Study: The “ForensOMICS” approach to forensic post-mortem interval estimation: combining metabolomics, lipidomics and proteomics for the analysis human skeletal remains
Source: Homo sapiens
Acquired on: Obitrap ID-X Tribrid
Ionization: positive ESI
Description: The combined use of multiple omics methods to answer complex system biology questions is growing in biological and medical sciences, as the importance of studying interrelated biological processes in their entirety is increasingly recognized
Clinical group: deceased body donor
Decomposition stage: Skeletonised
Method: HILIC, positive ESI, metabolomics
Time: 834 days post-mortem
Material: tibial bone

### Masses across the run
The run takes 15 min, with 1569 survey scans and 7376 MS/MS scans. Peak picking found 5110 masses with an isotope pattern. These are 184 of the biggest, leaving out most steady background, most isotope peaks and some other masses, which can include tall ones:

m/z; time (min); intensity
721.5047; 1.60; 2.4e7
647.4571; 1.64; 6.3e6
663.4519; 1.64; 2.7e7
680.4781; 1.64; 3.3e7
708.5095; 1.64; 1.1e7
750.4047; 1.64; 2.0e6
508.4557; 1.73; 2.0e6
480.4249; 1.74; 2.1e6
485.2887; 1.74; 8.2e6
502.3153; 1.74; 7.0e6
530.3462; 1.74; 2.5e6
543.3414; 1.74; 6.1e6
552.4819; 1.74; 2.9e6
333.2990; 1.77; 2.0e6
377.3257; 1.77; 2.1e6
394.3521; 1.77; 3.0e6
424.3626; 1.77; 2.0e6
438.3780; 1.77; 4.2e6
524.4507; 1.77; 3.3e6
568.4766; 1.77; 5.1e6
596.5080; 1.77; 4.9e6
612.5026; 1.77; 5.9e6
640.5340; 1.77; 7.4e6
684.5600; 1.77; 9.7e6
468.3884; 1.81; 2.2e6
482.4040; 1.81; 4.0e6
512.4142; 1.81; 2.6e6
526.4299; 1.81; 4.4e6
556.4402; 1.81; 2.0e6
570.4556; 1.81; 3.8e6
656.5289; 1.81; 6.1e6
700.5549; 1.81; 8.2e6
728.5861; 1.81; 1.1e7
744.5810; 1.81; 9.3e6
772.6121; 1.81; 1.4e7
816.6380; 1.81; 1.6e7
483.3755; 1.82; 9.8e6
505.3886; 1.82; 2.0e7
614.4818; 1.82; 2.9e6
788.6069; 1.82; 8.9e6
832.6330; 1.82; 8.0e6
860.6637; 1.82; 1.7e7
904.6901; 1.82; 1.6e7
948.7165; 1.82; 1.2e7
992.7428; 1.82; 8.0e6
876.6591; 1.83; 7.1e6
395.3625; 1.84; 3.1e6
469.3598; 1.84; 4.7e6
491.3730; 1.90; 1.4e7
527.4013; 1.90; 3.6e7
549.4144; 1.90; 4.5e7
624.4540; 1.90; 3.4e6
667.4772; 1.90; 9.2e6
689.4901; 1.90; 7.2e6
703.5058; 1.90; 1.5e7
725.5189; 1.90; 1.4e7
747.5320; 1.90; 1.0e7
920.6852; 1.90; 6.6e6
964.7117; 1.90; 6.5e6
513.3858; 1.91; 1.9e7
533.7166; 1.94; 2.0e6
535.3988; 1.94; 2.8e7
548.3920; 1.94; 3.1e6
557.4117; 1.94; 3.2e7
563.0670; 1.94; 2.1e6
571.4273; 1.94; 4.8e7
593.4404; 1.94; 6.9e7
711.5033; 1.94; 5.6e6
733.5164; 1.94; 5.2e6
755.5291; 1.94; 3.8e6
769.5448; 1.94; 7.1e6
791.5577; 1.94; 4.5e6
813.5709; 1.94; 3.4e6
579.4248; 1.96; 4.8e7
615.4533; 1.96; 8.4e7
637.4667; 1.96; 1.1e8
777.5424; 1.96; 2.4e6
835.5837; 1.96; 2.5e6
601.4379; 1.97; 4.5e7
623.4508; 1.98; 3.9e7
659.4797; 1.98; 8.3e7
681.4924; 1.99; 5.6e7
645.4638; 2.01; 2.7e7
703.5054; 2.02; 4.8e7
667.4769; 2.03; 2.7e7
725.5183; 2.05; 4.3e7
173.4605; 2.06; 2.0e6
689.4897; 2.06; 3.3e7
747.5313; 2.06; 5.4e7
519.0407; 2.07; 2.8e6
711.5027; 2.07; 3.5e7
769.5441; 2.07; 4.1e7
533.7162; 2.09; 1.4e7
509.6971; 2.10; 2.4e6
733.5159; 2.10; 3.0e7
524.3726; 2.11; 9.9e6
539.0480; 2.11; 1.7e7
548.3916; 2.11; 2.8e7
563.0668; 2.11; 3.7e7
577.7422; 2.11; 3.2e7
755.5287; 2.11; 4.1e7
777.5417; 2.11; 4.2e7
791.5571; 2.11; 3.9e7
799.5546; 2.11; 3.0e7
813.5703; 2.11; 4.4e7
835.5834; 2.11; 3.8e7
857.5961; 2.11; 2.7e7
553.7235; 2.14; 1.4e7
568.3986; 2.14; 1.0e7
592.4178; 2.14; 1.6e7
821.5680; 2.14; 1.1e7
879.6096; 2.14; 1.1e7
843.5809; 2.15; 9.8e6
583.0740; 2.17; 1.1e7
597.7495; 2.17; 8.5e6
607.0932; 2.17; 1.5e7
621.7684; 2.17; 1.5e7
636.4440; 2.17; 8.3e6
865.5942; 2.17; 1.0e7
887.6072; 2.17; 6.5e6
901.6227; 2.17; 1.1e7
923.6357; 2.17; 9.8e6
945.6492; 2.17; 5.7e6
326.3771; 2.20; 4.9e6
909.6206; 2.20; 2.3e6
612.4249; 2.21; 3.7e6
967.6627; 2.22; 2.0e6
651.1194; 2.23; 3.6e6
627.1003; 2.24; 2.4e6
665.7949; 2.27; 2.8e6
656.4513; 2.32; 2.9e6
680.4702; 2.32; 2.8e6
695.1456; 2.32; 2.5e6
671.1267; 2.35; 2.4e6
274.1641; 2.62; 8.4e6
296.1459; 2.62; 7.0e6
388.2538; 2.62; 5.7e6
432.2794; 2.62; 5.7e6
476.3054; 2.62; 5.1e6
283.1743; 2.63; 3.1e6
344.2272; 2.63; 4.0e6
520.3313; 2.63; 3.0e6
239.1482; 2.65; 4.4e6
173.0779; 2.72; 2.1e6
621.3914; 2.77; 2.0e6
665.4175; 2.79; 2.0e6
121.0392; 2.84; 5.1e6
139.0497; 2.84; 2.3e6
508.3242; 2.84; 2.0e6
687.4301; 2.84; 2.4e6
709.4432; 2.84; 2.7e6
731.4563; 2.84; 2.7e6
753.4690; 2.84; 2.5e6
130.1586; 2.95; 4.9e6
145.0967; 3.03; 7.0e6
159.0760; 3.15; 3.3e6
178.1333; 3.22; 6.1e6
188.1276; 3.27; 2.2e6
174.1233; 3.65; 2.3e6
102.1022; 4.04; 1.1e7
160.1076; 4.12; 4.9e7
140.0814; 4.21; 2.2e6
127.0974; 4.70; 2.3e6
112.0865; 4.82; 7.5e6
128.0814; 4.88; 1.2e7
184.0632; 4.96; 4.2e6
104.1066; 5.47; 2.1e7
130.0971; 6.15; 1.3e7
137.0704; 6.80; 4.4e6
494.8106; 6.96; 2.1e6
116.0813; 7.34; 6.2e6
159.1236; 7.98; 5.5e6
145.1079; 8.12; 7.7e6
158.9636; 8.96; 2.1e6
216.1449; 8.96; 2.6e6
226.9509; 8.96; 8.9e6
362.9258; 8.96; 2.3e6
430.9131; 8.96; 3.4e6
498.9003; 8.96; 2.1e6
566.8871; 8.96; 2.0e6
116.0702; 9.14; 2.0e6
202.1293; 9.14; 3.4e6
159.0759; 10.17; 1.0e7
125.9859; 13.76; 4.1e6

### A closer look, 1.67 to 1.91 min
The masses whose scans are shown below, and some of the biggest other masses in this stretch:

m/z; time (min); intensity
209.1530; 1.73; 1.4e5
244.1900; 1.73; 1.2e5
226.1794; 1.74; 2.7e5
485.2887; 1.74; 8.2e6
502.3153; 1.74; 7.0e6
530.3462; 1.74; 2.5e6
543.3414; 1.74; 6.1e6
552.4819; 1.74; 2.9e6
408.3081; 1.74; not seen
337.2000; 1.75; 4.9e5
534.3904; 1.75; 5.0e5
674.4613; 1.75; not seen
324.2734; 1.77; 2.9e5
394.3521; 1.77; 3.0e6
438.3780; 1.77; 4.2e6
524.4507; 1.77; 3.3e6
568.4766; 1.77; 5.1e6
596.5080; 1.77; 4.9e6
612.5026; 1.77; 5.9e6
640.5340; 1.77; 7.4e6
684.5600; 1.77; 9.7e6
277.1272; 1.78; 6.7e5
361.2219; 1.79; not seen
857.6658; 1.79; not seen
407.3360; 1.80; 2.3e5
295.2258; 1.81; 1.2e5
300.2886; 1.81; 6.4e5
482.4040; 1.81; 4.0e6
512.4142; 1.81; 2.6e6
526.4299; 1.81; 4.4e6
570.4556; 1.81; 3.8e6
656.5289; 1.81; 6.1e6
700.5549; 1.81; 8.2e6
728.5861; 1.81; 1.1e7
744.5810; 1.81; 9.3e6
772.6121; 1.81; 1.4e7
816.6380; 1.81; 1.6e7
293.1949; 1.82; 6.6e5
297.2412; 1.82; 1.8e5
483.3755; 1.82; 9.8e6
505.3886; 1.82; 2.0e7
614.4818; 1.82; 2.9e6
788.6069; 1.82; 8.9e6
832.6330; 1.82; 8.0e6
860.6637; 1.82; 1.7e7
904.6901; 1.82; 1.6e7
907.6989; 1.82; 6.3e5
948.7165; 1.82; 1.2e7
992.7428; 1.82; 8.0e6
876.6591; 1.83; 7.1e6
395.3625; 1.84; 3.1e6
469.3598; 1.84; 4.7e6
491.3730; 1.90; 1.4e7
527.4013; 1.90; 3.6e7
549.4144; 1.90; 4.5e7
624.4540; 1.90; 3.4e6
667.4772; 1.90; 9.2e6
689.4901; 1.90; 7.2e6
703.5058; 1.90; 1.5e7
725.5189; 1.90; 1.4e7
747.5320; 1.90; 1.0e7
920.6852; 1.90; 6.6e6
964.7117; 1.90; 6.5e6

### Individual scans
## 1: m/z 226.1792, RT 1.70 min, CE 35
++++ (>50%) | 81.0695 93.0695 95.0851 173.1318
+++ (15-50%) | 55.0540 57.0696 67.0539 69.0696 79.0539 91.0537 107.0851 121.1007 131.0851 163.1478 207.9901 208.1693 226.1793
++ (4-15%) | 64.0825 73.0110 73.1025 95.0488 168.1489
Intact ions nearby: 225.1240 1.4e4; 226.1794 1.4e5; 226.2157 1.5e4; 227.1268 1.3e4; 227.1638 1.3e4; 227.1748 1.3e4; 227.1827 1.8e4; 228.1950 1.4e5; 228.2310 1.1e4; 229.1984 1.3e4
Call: Ion formula C13H24NO2+; adduct and structure open. Estimated probability 1.00.
Peak assignments: 55.0540 C4H7+ | 57.0696 C4H9+ | 67.0539 C5H7+ | 69.0696 C5H9+ | 79.0539 C6H7+ | 81.0695 C6H9+ | 91.0537 C7H7+ | 93.0695 C7H9+ | 95.0488 C6H7O+ | 95.0851 C7H11+ | 107.0851 C8H11+ | 121.1007 C9H13+ | 131.0851 C10H11+ | 163.1478 C12H19+ | 173.1318 C13H17+ | 208.1693 C13H22NO+ | 226.1793 precursor

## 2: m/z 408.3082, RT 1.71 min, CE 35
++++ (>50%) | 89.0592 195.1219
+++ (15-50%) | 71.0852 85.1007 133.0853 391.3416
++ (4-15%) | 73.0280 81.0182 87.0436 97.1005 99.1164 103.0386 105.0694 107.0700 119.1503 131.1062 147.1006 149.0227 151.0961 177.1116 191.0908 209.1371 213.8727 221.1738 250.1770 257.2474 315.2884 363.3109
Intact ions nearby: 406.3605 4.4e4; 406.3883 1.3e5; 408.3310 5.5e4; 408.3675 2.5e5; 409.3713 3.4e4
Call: Formula: undetermined. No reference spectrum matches.

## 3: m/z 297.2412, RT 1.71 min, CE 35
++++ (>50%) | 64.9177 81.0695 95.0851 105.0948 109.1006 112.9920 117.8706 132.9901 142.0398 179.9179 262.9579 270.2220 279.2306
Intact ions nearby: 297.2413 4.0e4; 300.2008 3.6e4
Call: Ion C18H33O3+, likely [M+H]+ of C18H32O3; structure open. Much of the strong signal is not assigned to this ion.

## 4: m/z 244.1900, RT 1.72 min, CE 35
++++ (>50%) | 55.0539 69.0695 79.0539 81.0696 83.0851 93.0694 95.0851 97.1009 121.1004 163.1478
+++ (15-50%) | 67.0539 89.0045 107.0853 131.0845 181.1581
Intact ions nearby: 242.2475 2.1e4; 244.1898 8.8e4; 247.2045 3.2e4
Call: Ion formula C13H26NO3+; adduct and structure open. Estimated probability 1.00.
Peak assignments: 55.0539 C4H7+ | 67.0539 C5H7+ | 69.0695 C5H9+ | 79.0539 C6H7+ | 81.0696 C6H9+ | 83.0851 C6H11+ | 93.0694 C7H9+ | 95.0851 C7H11+ | 97.1009 C7H13+ | 107.0853 C8H11+ | 121.1004 C9H13+ | 131.0845 C10H11+ | 163.1478 C12H19+ | 181.1581 C12H21O+

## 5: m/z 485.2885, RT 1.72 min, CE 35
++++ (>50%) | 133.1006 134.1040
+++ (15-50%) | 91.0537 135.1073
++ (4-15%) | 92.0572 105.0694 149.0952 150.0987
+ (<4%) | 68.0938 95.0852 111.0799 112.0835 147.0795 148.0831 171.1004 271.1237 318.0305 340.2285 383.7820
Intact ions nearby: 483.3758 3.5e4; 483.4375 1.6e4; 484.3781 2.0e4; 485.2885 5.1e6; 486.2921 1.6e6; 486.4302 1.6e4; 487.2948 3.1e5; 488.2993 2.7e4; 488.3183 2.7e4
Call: Tentatively CCCc1ccc(C2OC(C(O)CO)C3OC(c4ccc(CCC)cc4)OC(CCC)C3O2)cc1 (C29H40O6, [M+H]+). This ion alone may not settle the call. Estimated probability 0.63.
Peak assignments: 91.0537 C7H7+ | 105.0694 C8H9+ | 133.1006 C10H13+ | 149.0952 C10H13O+

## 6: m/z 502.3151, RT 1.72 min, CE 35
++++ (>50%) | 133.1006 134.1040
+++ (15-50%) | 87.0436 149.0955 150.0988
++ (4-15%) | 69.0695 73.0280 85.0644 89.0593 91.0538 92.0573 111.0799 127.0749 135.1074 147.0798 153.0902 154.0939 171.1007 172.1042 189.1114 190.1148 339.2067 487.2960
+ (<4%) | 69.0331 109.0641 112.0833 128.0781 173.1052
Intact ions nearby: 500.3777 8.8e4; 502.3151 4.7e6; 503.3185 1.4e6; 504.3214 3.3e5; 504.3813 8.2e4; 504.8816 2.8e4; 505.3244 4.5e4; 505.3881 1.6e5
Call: Appears at about the same time as scan 5, and together they fit one molecule, C29H40O6, as [M+H]+ there and [M+NH4]+ here. [M+NH4]+ of C29H40O6, probably CCCc1ccc(C2OC(C(O)CO)C3OC(c4ccc(CCC)cc4)OC(CCC)C3O2)cc1. Estimated probability 0.76.
Peak assignments: 69.0695 C5H9+ | 73.0280 C3H5O2+ | 85.0644 C5H9O+ | 87.0436 C4H7O2+ | 91.0538 C7H7+ benzyl/tropylium | 111.0799 C7H11O+ | 127.0749 C7H11O2+ | 133.1006 C10H13+ | 147.0798 C10H11O+ | 149.0955 C10H13O+ | 153.0902 C9H13O2+ | 171.1007 C9H15O3+ | 189.1114 C9H17O4+
Candidates for C29H40O6 [M+NH4]+, with the chance of each: CCCc1ccc(C2OC(C(O)CO)C3OC(c4ccc(CCC)cc4)OC(CCC)C3O2)cc1 0.76 | none of these 0.24

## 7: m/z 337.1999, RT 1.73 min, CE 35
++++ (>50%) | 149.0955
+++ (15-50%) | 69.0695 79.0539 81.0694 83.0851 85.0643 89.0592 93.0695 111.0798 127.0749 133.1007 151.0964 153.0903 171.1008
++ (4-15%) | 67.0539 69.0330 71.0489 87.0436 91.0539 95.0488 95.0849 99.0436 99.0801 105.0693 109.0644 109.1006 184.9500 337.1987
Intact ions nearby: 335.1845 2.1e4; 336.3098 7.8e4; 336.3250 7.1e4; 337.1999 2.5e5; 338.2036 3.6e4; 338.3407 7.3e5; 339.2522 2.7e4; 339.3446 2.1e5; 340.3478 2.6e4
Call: Ion C19H29O5+, likely [M+H]+ of C19H28O5; structure open. Estimated probability 0.94.
Peak assignments: 67.0539 C5H7+ | 69.0330 C4H5O+ | 69.0695 C5H9+ | 71.0489 C4H7O+ | 79.0539 C6H7+ | 81.0694 C6H9+ | 83.0851 C6H11+ | 85.0643 C5H9O+ | 87.0436 C4H7O2+ | 91.0539 C7H7+ | 93.0695 C7H9+ | 95.0488 C6H7O+ | 95.0849 C7H11+ | 99.0436 C5H7O2+ | 99.0801 C6H11O+ | 105.0693 C8H9+ | 109.0644 C7H9O+ | 109.1006 C8H13+ | 111.0798 C7H11O+ | 127.0749 C7H11O2+ | 133.1007 C10H13+ | 149.0955 C10H13O+ | 151.0964 C6H15O4+ | 153.0903 C9H13O2+ | 171.1008 C9H15O3+ | 337.1987 precursor
Candidates for C19H28O5 [M+H]+, with the chance of each: COC(=O)CC1CCC2(CC1)OOC1(O2)C2CC3CC(C2)CC1C3 0.11 | none of these 0.89

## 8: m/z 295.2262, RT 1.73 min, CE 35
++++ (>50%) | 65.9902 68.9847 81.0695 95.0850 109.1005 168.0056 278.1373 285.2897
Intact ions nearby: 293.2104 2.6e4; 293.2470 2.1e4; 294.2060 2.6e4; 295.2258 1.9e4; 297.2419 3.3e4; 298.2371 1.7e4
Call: Best ion formula, uncertain: C18H31O3+. Much of the strong signal is not assigned to this ion.

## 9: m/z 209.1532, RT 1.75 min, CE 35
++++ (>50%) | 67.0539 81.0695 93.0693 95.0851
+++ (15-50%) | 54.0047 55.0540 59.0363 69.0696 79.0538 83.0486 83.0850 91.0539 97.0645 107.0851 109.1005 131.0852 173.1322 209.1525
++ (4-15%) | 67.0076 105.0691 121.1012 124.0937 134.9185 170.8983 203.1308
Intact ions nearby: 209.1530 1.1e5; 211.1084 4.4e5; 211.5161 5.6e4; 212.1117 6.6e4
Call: Ion formula C13H21O2+; adduct and structure open. Estimated probability 1.00.
Peak assignments: 55.0540 C4H7+ | 67.0539 C5H7+ | 69.0696 C5H9+ | 79.0538 C6H7+ | 81.0695 C6H9+ | 83.0486 C5H7O+ | 83.0850 C6H11+ | 91.0539 C7H7+ | 93.0693 C7H9+ | 95.0851 C7H11+ | 97.0645 C6H9O+ | 105.0691 C8H9+ | 107.0851 C8H11+ | 109.1005 C8H13+ | 121.1012 C9H13+ | 131.0852 C10H11+ | 173.1322 C13H17+ | 209.1525 precursor

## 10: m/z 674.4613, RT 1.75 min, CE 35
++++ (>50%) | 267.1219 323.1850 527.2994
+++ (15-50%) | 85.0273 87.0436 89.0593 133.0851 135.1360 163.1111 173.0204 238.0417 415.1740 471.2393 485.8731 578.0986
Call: Ion formula C39H64NO8+; adduct and structure open. This scan alone may not settle the call.

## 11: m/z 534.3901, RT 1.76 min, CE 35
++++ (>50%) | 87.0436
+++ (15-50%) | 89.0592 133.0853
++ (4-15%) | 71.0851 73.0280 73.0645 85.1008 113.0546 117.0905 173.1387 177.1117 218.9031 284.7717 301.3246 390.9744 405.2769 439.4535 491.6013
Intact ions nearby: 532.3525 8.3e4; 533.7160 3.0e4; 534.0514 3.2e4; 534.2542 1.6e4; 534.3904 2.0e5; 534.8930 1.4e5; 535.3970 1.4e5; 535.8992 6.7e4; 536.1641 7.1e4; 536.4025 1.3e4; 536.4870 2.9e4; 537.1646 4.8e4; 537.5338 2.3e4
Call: Likely multiply charged ion. This ion alone may not settle the call. Estimated probability 0.90.

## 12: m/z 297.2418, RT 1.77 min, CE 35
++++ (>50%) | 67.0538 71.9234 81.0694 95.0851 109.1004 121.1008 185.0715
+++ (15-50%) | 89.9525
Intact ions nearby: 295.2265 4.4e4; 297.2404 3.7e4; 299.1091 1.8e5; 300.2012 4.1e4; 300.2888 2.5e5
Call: Ion C18H33O3+, likely [M+H]+ of C18H32O3; structure open. Estimated probability 0.74.
Peak assignments: 67.0538 C5H7+ | 81.0694 C6H9+ | 95.0851 C7H11+ | 109.1004 C8H13+ | 121.1008 C9H13+

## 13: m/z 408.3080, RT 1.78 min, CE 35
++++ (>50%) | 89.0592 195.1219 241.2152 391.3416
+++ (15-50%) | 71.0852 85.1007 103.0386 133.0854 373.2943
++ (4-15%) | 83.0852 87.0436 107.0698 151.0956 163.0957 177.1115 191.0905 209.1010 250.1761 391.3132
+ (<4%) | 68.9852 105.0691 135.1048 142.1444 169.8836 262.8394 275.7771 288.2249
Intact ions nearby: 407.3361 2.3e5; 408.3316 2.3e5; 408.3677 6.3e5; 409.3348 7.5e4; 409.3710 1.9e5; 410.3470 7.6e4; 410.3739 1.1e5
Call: Level 4: C22H43NO4 | [M+Na]+.
Peak assignments: 71.0852 C5H11+ | 83.0852 C6H11+ | 85.1007 C6H13+ | 87.0436 C4H7O2+ | 103.0386 C4H7O3+ | 107.0698 C4H11O3+ | 151.0956 C6H15O4+ | 163.0957 C7H15O4+ | 241.2152 C15H29O2+ | 250.1761 C13H25NNaO2+

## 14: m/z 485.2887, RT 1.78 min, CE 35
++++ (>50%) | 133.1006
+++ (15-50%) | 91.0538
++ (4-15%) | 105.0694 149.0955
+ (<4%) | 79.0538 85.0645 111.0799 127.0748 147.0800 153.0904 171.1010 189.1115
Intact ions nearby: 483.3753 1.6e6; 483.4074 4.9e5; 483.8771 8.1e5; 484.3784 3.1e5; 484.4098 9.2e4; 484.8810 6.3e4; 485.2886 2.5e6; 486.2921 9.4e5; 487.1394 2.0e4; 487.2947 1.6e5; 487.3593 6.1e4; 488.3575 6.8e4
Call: Elutes with scan 6, and the two masses fit one molecule, C29H40O6, as [M+NH4]+ there and [M+H]+ here. C29H40O6, [M+H]+: CCCc1ccc(C2OC(C(O)CO)C3OC(c4ccc(CCC)cc4)OC(CCC)C3O2)cc1 or an isomer (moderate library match).
Peak assignments: 91.0538 C7H7+ | 105.0694 C8H9+ | 111.0799 C7H11O+ | 133.1006 C10H13+ | 147.0800 C10H11O+ | 149.0955 C10H13O+ | 153.0904 C9H13O2+

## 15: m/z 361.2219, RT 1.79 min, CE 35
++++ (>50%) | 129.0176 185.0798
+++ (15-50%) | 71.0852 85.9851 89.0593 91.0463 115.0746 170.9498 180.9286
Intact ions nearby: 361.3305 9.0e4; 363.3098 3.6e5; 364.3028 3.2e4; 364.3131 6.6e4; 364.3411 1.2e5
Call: Tentatively Tributyl citrate, CCCCOC(=O)CC(O)(CC(=O)OCCCC)C(=O)OCCCC (C18H32O7, [M+H]+). Estimated probability 0.61.
Peak assignments: 71.0852 C5H11+ | 89.0593 C4H9O2+ | 115.0746 C6H11O2+ | 129.0176 C5H5O4+ | 185.0798 C9H13O4+
Candidates for C18H32O7 [M+H]+, with the chance of each: Tributyl citrate, CCCCOC(=O)CC(O)(CC(=O)OCCCC)C(=O)OCCCC 0.61 | CCCCCCCCOC(=O)CC(O)(CC(=O)OCCCC)C(=O)O 0.14 | 2-(2-dodecoxy-2-oxoethyl)-2-hydroxybutanedioic acid, CCCCCCCCCCCCOC(=O)CC(O)(CC(=O)O)C(=O)O 0.09 | tris(2-methylpropyl) 2-hydroxypropane-1,2,3-tricarboxylate, CC(C)COC(=O)CC(O)(CC(=O)OCC(C)C)C(=O)OCC(C)C 0.03 | none of these 0.13

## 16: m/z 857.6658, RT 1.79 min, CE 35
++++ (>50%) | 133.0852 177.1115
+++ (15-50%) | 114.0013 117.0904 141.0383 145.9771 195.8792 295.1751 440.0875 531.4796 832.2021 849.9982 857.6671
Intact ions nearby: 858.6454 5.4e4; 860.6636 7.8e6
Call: Formula: undetermined. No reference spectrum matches.

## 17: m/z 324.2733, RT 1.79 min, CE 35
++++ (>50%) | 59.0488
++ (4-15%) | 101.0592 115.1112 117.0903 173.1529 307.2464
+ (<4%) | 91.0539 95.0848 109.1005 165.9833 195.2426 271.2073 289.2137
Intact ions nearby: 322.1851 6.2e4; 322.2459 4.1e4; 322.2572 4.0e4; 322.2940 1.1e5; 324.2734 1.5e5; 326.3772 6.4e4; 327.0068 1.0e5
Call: Ion C16H38NO5+, likely [M+NH4]+ of C16H34O5; structure open. Estimated probability 0.96.
Peak assignments: 59.0488 C3H7O+ | 101.0592 C5H9O2+ | 115.1112 C7H15O+ | 117.0903 C6H13O2+ | 173.1529 C10H21O2+ | 307.2464 C16H35O5+

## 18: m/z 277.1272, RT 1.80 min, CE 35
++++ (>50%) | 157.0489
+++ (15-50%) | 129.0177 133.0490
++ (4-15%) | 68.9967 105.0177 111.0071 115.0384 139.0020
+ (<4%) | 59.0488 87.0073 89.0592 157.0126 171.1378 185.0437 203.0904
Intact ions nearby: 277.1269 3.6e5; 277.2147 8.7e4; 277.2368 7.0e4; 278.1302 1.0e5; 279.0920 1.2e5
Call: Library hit: Triethyl citrate; C12H20O7; [M+H]+; CCOC(=O)CC(O)(CC(=O)OCC)C(=O)OCC.
Peak assignments: 68.9967 C3HO2+ | 87.0073 C3H3O3+ | 105.0177 C3H5O4+ | 111.0071 C5H3O3+ | 115.0384 C5H7O3+ | 129.0177 C5H5O4+ | 133.0490 C5H9O4+ | 157.0489 C7H9O4+ | 203.0904 C9H15O5+

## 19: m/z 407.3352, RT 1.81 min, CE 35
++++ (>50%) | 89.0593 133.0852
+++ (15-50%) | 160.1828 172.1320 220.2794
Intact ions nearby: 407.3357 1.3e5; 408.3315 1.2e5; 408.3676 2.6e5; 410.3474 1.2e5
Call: [M+H]+ of C22H46O6; a weak lead is Laureth-5, CCCCCCCCCCCCOCCOCCOCCOCCOCCO or something close to it. Estimated probability 0.52.

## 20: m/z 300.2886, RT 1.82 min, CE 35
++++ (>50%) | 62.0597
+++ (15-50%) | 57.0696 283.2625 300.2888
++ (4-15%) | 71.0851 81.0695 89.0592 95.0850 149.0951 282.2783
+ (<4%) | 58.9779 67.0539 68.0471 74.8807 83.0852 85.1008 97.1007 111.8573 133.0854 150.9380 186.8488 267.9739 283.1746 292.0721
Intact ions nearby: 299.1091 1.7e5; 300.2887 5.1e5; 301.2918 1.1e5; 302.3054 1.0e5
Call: Palmitoylethanolamide, C18H37NO2, [M+H]+, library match (level 2). SMILES CCCCCCCCCCCCCCCC(=O)NCCO Branching and double-bond position are not determined by this spectrum.
Peak assignments: 57.0696 C4H9+ | 62.0597 C2H8NO+ | 67.0539 C5H7+ | 71.0851 C5H11+ | 81.0695 C6H9+ | 83.0852 C6H11+ | 85.1008 C6H13+ | 95.0850 C7H11+ | 97.1007 C7H13+ | 282.2783 C18H36NO+ | 283.2625 C18H35O2+ | 300.2888 precursor

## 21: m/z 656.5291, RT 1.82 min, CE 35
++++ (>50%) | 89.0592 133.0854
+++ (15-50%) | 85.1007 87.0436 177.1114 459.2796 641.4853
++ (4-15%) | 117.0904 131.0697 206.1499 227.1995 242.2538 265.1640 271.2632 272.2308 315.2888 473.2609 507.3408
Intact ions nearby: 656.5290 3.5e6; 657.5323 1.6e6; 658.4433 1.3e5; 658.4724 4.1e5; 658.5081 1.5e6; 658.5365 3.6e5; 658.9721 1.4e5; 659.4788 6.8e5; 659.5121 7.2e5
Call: [M+NH4]+ of C34H70O10; a weak lead is CCCCCCCCCCCCCCCCOCCOCCOCCOCCOCCOCCOCCOCCOCCO or something close to it. Estimated probability 0.62.
Peak assignments: 85.1007 C6H13+ | 87.0436 C4H7O2+ | 117.0904 C6H13O2+ | 131.0697 C6H11O3+ | 227.1995 C14H27O2+ | 265.1640 C12H25O6+ | 315.2888 C19H39O3+

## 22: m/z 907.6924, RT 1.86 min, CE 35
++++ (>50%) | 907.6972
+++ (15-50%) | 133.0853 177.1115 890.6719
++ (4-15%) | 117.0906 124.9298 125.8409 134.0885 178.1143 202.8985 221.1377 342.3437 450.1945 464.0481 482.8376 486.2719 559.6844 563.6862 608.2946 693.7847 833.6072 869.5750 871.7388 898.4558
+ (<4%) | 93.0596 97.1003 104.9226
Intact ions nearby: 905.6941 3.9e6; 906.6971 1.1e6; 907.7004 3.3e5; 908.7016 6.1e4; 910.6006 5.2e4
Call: Formula: undetermined. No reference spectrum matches.

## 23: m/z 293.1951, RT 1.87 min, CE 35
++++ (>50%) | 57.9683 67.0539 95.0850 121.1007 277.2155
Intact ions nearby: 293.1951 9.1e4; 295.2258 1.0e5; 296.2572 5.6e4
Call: Ion formula C14H29O6+; adduct and structure open. Estimated probability 0.97.
Peak assignments: 67.0539 C5H7+ | 95.0850 C7H11+ | 121.1007 C9H13+

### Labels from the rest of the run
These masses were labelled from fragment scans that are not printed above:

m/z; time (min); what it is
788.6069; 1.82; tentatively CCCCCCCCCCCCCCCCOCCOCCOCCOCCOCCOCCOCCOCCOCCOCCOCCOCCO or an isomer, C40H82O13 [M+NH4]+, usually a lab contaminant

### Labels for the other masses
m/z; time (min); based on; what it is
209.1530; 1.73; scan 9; C13H21O2+
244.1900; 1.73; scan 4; C13H26NO3+
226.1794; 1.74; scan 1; C13H24NO2+
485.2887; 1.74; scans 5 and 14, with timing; probably [M+H]+ of the molecule that gives 502.3153 (C29H40O6)
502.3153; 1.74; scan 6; likely CCCc1ccc(C2OC(C(O)CO)C3OC(c4ccc(CCC)cc4)OC(CCC)C3O2)cc1, C29H40O6 [M+NH4]+
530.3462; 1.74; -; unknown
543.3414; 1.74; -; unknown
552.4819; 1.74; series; likely an ethoxylated polymer, in a series with steps of C2H4O
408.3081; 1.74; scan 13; probably C22H43NO4 [M+Na]+ (not in the survey scan, so doubtful)
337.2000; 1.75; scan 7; probably C19H28O5 [M+H]+
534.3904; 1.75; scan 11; probably a multiply charged ion, in a PEG-type series, so probably a contaminant
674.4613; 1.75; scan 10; probably C39H64NO8+ (not in the survey scan, so doubtful)
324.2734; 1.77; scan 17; probably C16H34O5 [M+NH4]+
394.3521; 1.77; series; likely an ethoxylated polymer, in a series with steps of C2H4O
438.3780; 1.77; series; likely an ethoxylated polymer, in a series with steps of C2H4O
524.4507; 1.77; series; likely an ethoxylated polymer, in a series with steps of C2H4O
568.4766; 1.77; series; likely an ethoxylated polymer, in a series with steps of C2H4O
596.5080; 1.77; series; likely an ethoxylated polymer, in a series with steps of C2H4O
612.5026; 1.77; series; likely an ethoxylated polymer, in a series with steps of C2H4O
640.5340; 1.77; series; likely an ethoxylated polymer, in a series with steps of C2H4O
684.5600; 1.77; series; likely an ethoxylated polymer, in a series with steps of C2H4O
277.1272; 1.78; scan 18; putatively Triethyl citrate, C12H20O7 [M+H]+, usually a lab contaminant
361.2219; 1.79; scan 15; tentatively Tributyl citrate, C18H32O7 [M+H]+, usually a lab contaminant (not in the survey scan, so doubtful)
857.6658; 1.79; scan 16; unknown
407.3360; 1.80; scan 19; tentatively Laureth-5 or an isomer, C22H46O6 [M+H]+, usually a lab contaminant
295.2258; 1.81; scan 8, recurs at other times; tentatively C18H31O3+ (the spectrum may be mixed) (perhaps background, or a peak's tail)
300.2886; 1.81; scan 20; putatively Palmitoylethanolamide or an isomer, C18H37NO2 [M+H]+
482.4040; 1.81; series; likely an ethoxylated polymer, in a series with steps of C2H4O
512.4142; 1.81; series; likely an ethoxylated polymer, in a series with steps of C2H4O
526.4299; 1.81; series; likely an ethoxylated polymer, in a series with steps of C2H4O
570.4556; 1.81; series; likely an ethoxylated polymer, in a series with steps of C2H4O
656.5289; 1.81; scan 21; tentatively CCCCCCCCCCCCCCCCOCCOCCOCCOCCOCCOCCOCCOCCOCCO or an isomer, C34H70O10 [M+NH4]+, usually a lab contaminant
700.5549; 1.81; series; likely an ethoxylated polymer, in a series with steps of C2H4O
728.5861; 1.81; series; likely an ethoxylated polymer, in a series with steps of C2H4O
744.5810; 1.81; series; likely an ethoxylated polymer, in a series with steps of C2H4O
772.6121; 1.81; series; likely an ethoxylated polymer, in a series with steps of C2H4O
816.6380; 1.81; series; likely an ethoxylated polymer, in a series with steps of C2H4O
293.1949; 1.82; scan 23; C14H29O6+
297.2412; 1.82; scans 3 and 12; probably C18H32O3 [M+H]+ (the spectrum may be mixed)
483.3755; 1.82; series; likely an ethoxylated polymer, in a series with steps of C2H4O
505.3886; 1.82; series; likely an ethoxylated polymer, in a series with steps of C2H4O
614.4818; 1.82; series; likely an ethoxylated polymer, in a series with steps of C2H4O
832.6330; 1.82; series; likely an ethoxylated polymer, in a series with steps of C2H4O
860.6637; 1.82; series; likely an ethoxylated polymer, in a series with steps of C2H4O
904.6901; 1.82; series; likely an ethoxylated polymer, in a series with steps of C2H4O
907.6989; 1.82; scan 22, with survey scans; probably an isotope peak of 904.6901
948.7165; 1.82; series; likely an ethoxylated polymer, in a series with steps of C2H4O
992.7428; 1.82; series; likely an ethoxylated polymer, in a series with steps of C2H4O
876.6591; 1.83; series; likely an ethoxylated polymer, in a series with steps of C2H4O
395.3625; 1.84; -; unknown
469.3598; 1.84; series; likely an ethoxylated polymer, in a series with steps of C2H4O
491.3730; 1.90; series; likely an ethoxylated polymer, in a series with steps of C2H4O
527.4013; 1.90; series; likely an ethoxylated polymer, in a series with steps of C2H4O
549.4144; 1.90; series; likely an ethoxylated polymer, in a series with steps of C2H4O
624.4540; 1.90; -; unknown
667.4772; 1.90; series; likely an ethoxylated polymer, in a series with steps of C2H4O
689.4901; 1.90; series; likely an ethoxylated polymer, in a series with steps of C2H4O
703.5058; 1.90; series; likely an ethoxylated polymer, in a series with steps of C2H4O
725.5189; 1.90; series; likely an ethoxylated polymer, in a series with steps of C2H4O
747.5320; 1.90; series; likely an ethoxylated polymer, in a series with steps of C2H4O
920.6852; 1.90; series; likely an ethoxylated polymer, in a series with steps of C2H4O
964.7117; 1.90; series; likely an ethoxylated polymer, in a series with steps of C2H4O

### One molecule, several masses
- At 1.74 min, 2 masses probably come from one molecule, likely CCCc1ccc(C2OC(C(O)CO)C3OC(c4ccc(CCC)cc4)OC(CCC)C3O2)cc1 (C29H40O6): 502.3153 [M+NH4]+ and 485.2887 [M+H]+.